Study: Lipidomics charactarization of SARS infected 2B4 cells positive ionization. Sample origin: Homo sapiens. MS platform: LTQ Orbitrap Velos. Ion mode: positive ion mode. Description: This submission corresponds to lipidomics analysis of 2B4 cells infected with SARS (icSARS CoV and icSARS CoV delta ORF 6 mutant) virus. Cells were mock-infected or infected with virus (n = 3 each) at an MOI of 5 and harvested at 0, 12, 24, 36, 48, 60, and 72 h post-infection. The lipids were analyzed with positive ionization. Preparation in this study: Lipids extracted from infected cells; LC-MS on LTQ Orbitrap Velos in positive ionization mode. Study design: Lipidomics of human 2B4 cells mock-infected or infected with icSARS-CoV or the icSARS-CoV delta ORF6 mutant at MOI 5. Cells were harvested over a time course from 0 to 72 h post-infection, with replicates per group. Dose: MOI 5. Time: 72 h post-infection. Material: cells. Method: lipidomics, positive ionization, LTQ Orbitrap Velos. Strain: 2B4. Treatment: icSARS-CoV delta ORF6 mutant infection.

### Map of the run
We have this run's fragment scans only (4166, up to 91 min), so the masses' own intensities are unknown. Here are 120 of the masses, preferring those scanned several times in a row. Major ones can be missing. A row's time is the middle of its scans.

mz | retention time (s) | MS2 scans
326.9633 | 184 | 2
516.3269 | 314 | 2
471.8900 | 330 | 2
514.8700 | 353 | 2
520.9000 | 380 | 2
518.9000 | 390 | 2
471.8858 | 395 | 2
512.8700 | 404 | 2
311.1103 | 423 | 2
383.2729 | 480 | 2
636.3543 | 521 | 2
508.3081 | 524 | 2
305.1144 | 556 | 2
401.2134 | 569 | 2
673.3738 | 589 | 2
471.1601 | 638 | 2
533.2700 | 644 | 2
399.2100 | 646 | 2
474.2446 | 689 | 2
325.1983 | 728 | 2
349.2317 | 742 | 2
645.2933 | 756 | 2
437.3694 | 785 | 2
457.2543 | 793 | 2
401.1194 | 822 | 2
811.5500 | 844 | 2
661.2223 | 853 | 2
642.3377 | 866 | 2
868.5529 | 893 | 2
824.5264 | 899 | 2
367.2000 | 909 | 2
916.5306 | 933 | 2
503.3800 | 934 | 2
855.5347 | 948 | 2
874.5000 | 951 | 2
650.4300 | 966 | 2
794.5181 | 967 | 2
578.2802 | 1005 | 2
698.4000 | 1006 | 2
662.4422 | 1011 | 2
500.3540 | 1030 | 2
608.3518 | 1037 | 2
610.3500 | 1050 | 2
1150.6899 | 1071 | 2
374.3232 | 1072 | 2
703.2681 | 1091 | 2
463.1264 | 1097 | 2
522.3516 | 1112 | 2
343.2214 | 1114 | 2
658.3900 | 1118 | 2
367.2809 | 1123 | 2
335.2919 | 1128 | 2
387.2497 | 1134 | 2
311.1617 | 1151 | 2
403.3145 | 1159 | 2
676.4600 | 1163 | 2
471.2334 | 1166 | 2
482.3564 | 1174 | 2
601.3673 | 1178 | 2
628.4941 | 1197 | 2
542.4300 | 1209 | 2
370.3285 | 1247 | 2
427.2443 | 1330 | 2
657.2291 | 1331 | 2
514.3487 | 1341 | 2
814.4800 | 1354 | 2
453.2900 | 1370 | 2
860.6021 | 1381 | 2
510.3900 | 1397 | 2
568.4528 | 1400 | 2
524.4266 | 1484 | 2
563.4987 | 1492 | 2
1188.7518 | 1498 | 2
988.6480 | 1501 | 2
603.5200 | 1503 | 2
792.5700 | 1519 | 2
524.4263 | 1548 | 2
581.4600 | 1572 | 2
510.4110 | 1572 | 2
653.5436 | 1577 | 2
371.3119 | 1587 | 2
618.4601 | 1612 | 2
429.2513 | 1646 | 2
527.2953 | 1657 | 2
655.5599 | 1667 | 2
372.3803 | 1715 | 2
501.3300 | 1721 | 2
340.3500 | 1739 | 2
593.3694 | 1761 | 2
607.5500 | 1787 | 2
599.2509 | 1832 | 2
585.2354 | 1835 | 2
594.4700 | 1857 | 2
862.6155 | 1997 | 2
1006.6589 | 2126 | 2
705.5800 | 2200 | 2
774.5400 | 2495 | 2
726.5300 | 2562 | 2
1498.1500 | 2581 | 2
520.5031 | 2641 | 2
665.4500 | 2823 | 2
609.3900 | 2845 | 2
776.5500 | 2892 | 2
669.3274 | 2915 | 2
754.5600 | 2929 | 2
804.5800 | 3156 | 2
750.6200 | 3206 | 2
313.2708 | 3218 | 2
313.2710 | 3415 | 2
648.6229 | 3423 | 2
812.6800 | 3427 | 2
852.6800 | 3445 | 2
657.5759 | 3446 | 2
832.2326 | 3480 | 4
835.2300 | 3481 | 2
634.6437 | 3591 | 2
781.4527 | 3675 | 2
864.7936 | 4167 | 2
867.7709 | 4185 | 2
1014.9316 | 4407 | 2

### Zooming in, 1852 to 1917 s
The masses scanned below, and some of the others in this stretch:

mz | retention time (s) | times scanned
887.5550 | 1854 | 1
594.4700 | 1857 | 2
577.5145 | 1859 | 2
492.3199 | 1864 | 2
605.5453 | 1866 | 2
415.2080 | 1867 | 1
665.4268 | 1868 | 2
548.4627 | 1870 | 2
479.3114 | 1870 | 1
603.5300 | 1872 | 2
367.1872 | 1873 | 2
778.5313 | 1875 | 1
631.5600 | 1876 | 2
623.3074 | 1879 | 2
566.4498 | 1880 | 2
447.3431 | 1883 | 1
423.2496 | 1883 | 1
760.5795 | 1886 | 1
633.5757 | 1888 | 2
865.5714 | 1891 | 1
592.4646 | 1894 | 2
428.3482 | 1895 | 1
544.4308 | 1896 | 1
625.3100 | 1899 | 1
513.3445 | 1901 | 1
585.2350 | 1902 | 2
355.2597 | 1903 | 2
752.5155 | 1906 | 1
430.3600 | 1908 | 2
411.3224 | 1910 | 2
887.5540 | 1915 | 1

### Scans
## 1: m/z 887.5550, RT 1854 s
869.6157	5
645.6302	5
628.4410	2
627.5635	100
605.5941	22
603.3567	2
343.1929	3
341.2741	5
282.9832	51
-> Ion formula probably C47H84O13P+. A better scan would help confirm this.

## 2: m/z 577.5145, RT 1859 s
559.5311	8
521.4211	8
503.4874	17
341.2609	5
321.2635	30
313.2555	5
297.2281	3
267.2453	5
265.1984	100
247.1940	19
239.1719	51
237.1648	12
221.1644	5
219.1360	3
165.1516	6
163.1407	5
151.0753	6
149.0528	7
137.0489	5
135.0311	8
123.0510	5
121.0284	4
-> Ion formula probably C37H69O4+. A better scan would help confirm this.

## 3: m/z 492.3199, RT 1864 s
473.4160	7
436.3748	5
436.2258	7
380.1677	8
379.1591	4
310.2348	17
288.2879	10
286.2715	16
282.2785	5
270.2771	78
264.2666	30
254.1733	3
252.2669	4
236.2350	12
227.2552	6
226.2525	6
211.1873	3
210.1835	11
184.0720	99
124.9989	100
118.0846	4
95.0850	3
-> Candidate ion formulas, none certain: C28H47NO4P+, score 0.20.

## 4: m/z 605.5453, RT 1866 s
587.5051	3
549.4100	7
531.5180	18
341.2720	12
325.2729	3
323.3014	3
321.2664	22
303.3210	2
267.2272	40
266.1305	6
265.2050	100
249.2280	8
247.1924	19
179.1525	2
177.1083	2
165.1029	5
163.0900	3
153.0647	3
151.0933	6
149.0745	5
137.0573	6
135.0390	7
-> Ion formula probably C39H73O4+. A better scan would help confirm this.

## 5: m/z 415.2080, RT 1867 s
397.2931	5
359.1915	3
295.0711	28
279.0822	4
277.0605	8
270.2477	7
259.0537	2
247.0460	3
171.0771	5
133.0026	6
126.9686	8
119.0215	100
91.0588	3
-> Ion formula probably C24H31O6+. A better scan would help confirm this. Some main peaks are unassigned, so the spectrum may be mixed.

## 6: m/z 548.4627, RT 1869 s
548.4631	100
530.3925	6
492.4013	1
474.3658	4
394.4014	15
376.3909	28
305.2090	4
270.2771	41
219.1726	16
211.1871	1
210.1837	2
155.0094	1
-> Ion formula probably C34H62NO4+. A better scan would help confirm this. (p = 0.72).
Assigned peaks: 219.1726 C15H23O+; 270.2771 C17H36NO+; 305.2090 C19H29O3+; 376.3909 C26H50N+; 394.4014 C26H52NO+; 548.4631 C34H62NO4+ precursor

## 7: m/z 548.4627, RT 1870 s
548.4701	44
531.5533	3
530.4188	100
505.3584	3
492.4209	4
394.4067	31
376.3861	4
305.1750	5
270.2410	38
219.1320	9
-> Ion formula probably C34H62NO4+. A better scan would help confirm this.

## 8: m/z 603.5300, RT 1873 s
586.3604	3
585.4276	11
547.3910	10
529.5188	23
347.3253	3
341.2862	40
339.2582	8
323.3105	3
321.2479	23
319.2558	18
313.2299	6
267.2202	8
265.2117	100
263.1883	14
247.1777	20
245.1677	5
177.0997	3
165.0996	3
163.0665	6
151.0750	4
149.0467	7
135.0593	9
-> Ion formula C39H71O4+; adduct and structure open. A better scan would help confirm this.

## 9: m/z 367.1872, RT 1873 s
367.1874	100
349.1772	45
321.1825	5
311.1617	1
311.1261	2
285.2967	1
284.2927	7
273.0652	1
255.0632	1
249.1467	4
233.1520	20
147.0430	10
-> Ion formula C23H27O4+; adduct and structure open. (p = 0.99).
Assigned peaks: 147.0430 C9H7O2+; 233.1520 C15H21O2+; 249.1467 C15H21O3+; 321.1825 C22H25O2+; 349.1772 C23H25O3+; 367.1874 C23H27O4+ precursor

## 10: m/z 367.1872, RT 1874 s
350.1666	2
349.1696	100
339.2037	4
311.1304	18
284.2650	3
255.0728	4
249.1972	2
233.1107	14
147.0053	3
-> Ion formula C23H27O4+; adduct and structure open. A better scan would help confirm this. Some main peaks are unassigned, so the spectrum may be mixed.

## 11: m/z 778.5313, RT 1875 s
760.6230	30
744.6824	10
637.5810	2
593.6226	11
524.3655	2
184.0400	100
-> Ion formula probably C44H77NO8P+.

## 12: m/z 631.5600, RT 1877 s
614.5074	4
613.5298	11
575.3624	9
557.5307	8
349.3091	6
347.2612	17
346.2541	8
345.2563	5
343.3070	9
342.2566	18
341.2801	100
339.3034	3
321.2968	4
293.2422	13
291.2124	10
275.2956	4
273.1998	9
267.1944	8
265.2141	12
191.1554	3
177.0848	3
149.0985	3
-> Ion formula probably C41H75O4+.
Assigned peaks: 265.2141 C17H29O2+; 267.1944 C16H27O3+; 341.2801 C24H37O+

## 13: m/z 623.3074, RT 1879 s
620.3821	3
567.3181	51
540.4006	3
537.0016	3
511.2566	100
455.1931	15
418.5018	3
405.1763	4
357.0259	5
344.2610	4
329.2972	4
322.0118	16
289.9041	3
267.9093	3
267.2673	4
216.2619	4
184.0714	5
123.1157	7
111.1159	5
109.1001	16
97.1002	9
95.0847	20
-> Small ions: 123.1157 C9H15+, 111.1159 C8H15+, 109.1001 C8H13+, 97.1002 C7H13+, 95.0847 C7H11+.

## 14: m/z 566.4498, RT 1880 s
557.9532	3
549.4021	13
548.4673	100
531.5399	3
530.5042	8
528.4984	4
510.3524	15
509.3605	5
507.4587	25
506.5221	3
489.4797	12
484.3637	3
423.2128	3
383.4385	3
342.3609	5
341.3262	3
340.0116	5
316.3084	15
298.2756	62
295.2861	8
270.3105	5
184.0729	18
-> Ion formula probably C30H65NO6P+. A better scan would help confirm this.

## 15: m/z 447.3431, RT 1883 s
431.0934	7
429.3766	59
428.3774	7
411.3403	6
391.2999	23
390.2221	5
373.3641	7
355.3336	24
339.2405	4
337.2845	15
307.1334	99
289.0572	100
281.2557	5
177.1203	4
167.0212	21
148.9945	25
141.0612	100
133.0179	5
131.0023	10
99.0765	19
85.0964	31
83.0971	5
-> Ion formula probably C28H47O4+. Some main peaks are unassigned, so the spectrum may be mixed.

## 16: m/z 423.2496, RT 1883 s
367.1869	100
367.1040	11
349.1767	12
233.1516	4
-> Losses from the precursor: C4H8 to 367.1869. Candidate ion formulas, none certain: C27H35O4+, score 0.82. Under C27H35O4+: fragments: 367.1869 C23H27O4+, 349.1767 C23H25O3+.

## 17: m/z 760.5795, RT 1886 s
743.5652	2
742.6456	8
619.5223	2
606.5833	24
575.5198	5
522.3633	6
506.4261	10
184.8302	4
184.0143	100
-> Ion formula probably C42H83NO8P+. A better scan would help confirm this. (p = 0.75).
Assigned peaks: 184.0143 C7H7NO3P+

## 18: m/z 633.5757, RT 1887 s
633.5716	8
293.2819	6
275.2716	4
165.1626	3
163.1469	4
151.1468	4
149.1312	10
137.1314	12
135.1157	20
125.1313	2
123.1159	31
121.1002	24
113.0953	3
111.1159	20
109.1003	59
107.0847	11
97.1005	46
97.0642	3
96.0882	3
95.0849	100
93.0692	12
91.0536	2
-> Ion formula probably C41H77O4+. (p = 0.81).
Assigned peaks: 93.0692 C7H9+; 95.0849 C7H11+; 97.1005 C7H13+; 107.0847 C8H11+; 109.1003 C8H13+; 111.1159 C8H15+; 121.1002 C9H13+; 123.1159 C9H15+; 135.1157 C10H15+; 137.1314 C10H17+; 149.1312 C11H17+; 293.2819 C20H37O+; 633.5716 C41H77O4+ precursor

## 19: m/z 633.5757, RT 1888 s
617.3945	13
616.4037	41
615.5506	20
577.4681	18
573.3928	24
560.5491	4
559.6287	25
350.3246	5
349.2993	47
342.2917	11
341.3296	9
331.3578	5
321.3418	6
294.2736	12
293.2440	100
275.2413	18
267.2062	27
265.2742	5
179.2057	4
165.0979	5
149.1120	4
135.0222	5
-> Ion formula probably C41H77O4+.

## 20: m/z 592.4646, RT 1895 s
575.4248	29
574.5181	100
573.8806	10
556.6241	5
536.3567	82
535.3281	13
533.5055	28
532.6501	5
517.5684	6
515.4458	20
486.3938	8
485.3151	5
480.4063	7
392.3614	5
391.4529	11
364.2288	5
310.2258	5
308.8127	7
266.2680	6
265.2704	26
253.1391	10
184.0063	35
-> Ion formula C32H67NO6P+; adduct and structure open. A better scan would help confirm this.

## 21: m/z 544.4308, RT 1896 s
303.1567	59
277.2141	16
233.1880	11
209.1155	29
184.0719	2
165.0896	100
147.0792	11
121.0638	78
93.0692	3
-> Ion formula C34H58NO4+; adduct and structure open. (p = 0.98).
Assigned peaks: 121.0638 C8H9O+; 147.0792 C10H11O+; 165.0896 C10H13O2+; 209.1155 C12H17O3+; 233.1880 C16H25O+; 277.2141 C18H29O2+; 303.1567 C18H23O4+

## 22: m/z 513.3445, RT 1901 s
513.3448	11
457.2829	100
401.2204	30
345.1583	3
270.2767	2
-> Ion formula probably C32H50O3P+. (p = 0.72).
Chance of each structure for C32H49O3P [M+H]+: CC(C)COp1oc2c(C(C)(C)C)cc(C(C)(C)C)cc2c2cc(C(C)(C)C)cc(C(C)(C)C)c2o1 0.12; CCCCOp1oc2c(C(C)(C)C)cc(C(C)(C)C)cc2c2cc(C(C)(C)C)cc(C(C)(C)C)c2o1 (in silico) 0.08; CC(C)COp1oc2c(CC(C)C)cc(CC(C)C)cc2c2cc(CC(C)C)cc(CC(C)C)c2o1 0.04; not listed 0.76
Assigned peaks: 401.2204 C24H34O3P+; 457.2829 C28H42O3P+; 513.3448 C32H50O3P+ precursor

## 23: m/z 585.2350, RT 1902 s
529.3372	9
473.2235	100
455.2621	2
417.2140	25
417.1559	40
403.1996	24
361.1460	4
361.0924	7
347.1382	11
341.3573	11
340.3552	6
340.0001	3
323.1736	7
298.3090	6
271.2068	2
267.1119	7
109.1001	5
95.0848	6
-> Small ions: 109.1001 C8H13+, 95.0848 C7H11+.

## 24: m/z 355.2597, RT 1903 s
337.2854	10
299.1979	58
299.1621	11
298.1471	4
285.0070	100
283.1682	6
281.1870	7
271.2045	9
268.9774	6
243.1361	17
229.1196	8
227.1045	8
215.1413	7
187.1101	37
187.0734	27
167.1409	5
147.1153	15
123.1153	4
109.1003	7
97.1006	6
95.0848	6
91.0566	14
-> Ion formula probably C24H35O2+. A better scan would help confirm this. (p = 0.72).
Assigned peaks: 95.0848 C7H11+; 97.1006 C7H13+; 109.1003 C8H13+; 123.1153 C9H15+; 147.1153 C11H15+; 167.1409 C11H19O+; 187.0734 C12H11O2+; 187.1101 C13H15O+; 215.1413 C15H19O+; 227.1045 C15H15O2+; 229.1196 C15H17O2+; 243.1361 C16H19O2+; 271.2045 C19H27O+; 281.1870 C20H25O+; 283.1682 C19H23O2+; 299.1979 C20H27O2+

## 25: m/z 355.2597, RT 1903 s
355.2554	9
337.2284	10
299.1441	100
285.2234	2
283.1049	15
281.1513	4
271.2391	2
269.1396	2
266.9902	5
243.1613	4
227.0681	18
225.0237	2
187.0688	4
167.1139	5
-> Ion formula probably C24H35O2+. A better scan would help confirm this. Some main peaks are unassigned, so the spectrum may be mixed.

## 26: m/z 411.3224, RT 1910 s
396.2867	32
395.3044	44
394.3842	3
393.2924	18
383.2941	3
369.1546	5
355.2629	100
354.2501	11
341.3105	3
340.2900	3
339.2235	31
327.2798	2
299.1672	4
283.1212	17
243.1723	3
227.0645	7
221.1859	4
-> Ion formula probably C28H43O2+. A better scan would help confirm this. Some main peaks are unassigned, so the spectrum may be mixed.

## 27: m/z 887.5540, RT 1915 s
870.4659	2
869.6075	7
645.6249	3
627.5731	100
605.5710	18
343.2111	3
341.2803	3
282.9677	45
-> Ion formula probably C47H84O13P+. A better scan would help confirm this.

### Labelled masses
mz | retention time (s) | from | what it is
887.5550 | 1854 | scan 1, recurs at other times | tentatively C47H84O13P+ (perhaps background, or a peak's tail)
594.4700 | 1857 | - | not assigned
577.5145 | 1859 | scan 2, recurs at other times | tentatively C37H69O4+ (perhaps background, or a peak's tail)
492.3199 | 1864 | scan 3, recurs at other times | not assigned (perhaps background, or a peak's tail)
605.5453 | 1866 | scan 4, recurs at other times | tentatively C39H73O4+ (perhaps background, or a peak's tail)
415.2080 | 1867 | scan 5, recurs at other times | tentatively C24H31O6+ (the spectrum may be mixed) (perhaps background, or a peak's tail)
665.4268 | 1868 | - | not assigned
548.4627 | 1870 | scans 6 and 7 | tentatively C34H62NO4+
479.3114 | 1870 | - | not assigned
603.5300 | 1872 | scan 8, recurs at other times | probably C39H71O4+ (perhaps background, or a peak's tail)
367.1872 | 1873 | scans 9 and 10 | C23H27O4+
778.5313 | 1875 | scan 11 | tentatively C44H77NO8P+
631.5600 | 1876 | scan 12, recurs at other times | tentatively C41H75O4+ (perhaps background, or a peak's tail)
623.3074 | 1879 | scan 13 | not assigned
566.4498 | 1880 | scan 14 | tentatively C30H65NO6P+
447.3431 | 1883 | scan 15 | tentatively C28H47O4+ (the spectrum may be mixed)
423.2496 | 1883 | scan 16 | not assigned
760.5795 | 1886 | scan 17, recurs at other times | tentatively C42H83NO8P+ (perhaps background, or a peak's tail)
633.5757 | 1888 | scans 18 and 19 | tentatively C41H77O4+
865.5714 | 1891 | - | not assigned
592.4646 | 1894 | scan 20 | probably C32H67NO6P+
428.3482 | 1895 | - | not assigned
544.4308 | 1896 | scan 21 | C34H58NO4+
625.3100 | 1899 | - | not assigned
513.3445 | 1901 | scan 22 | tentatively C32H50O3P+
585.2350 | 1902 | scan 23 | not assigned
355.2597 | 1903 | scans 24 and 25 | tentatively C24H35O2+
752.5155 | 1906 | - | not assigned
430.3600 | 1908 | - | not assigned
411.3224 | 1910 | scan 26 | tentatively C28H43O2+ (the spectrum may be mixed)
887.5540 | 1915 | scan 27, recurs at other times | tentatively C47H84O13P+ (perhaps background, or a peak's tail)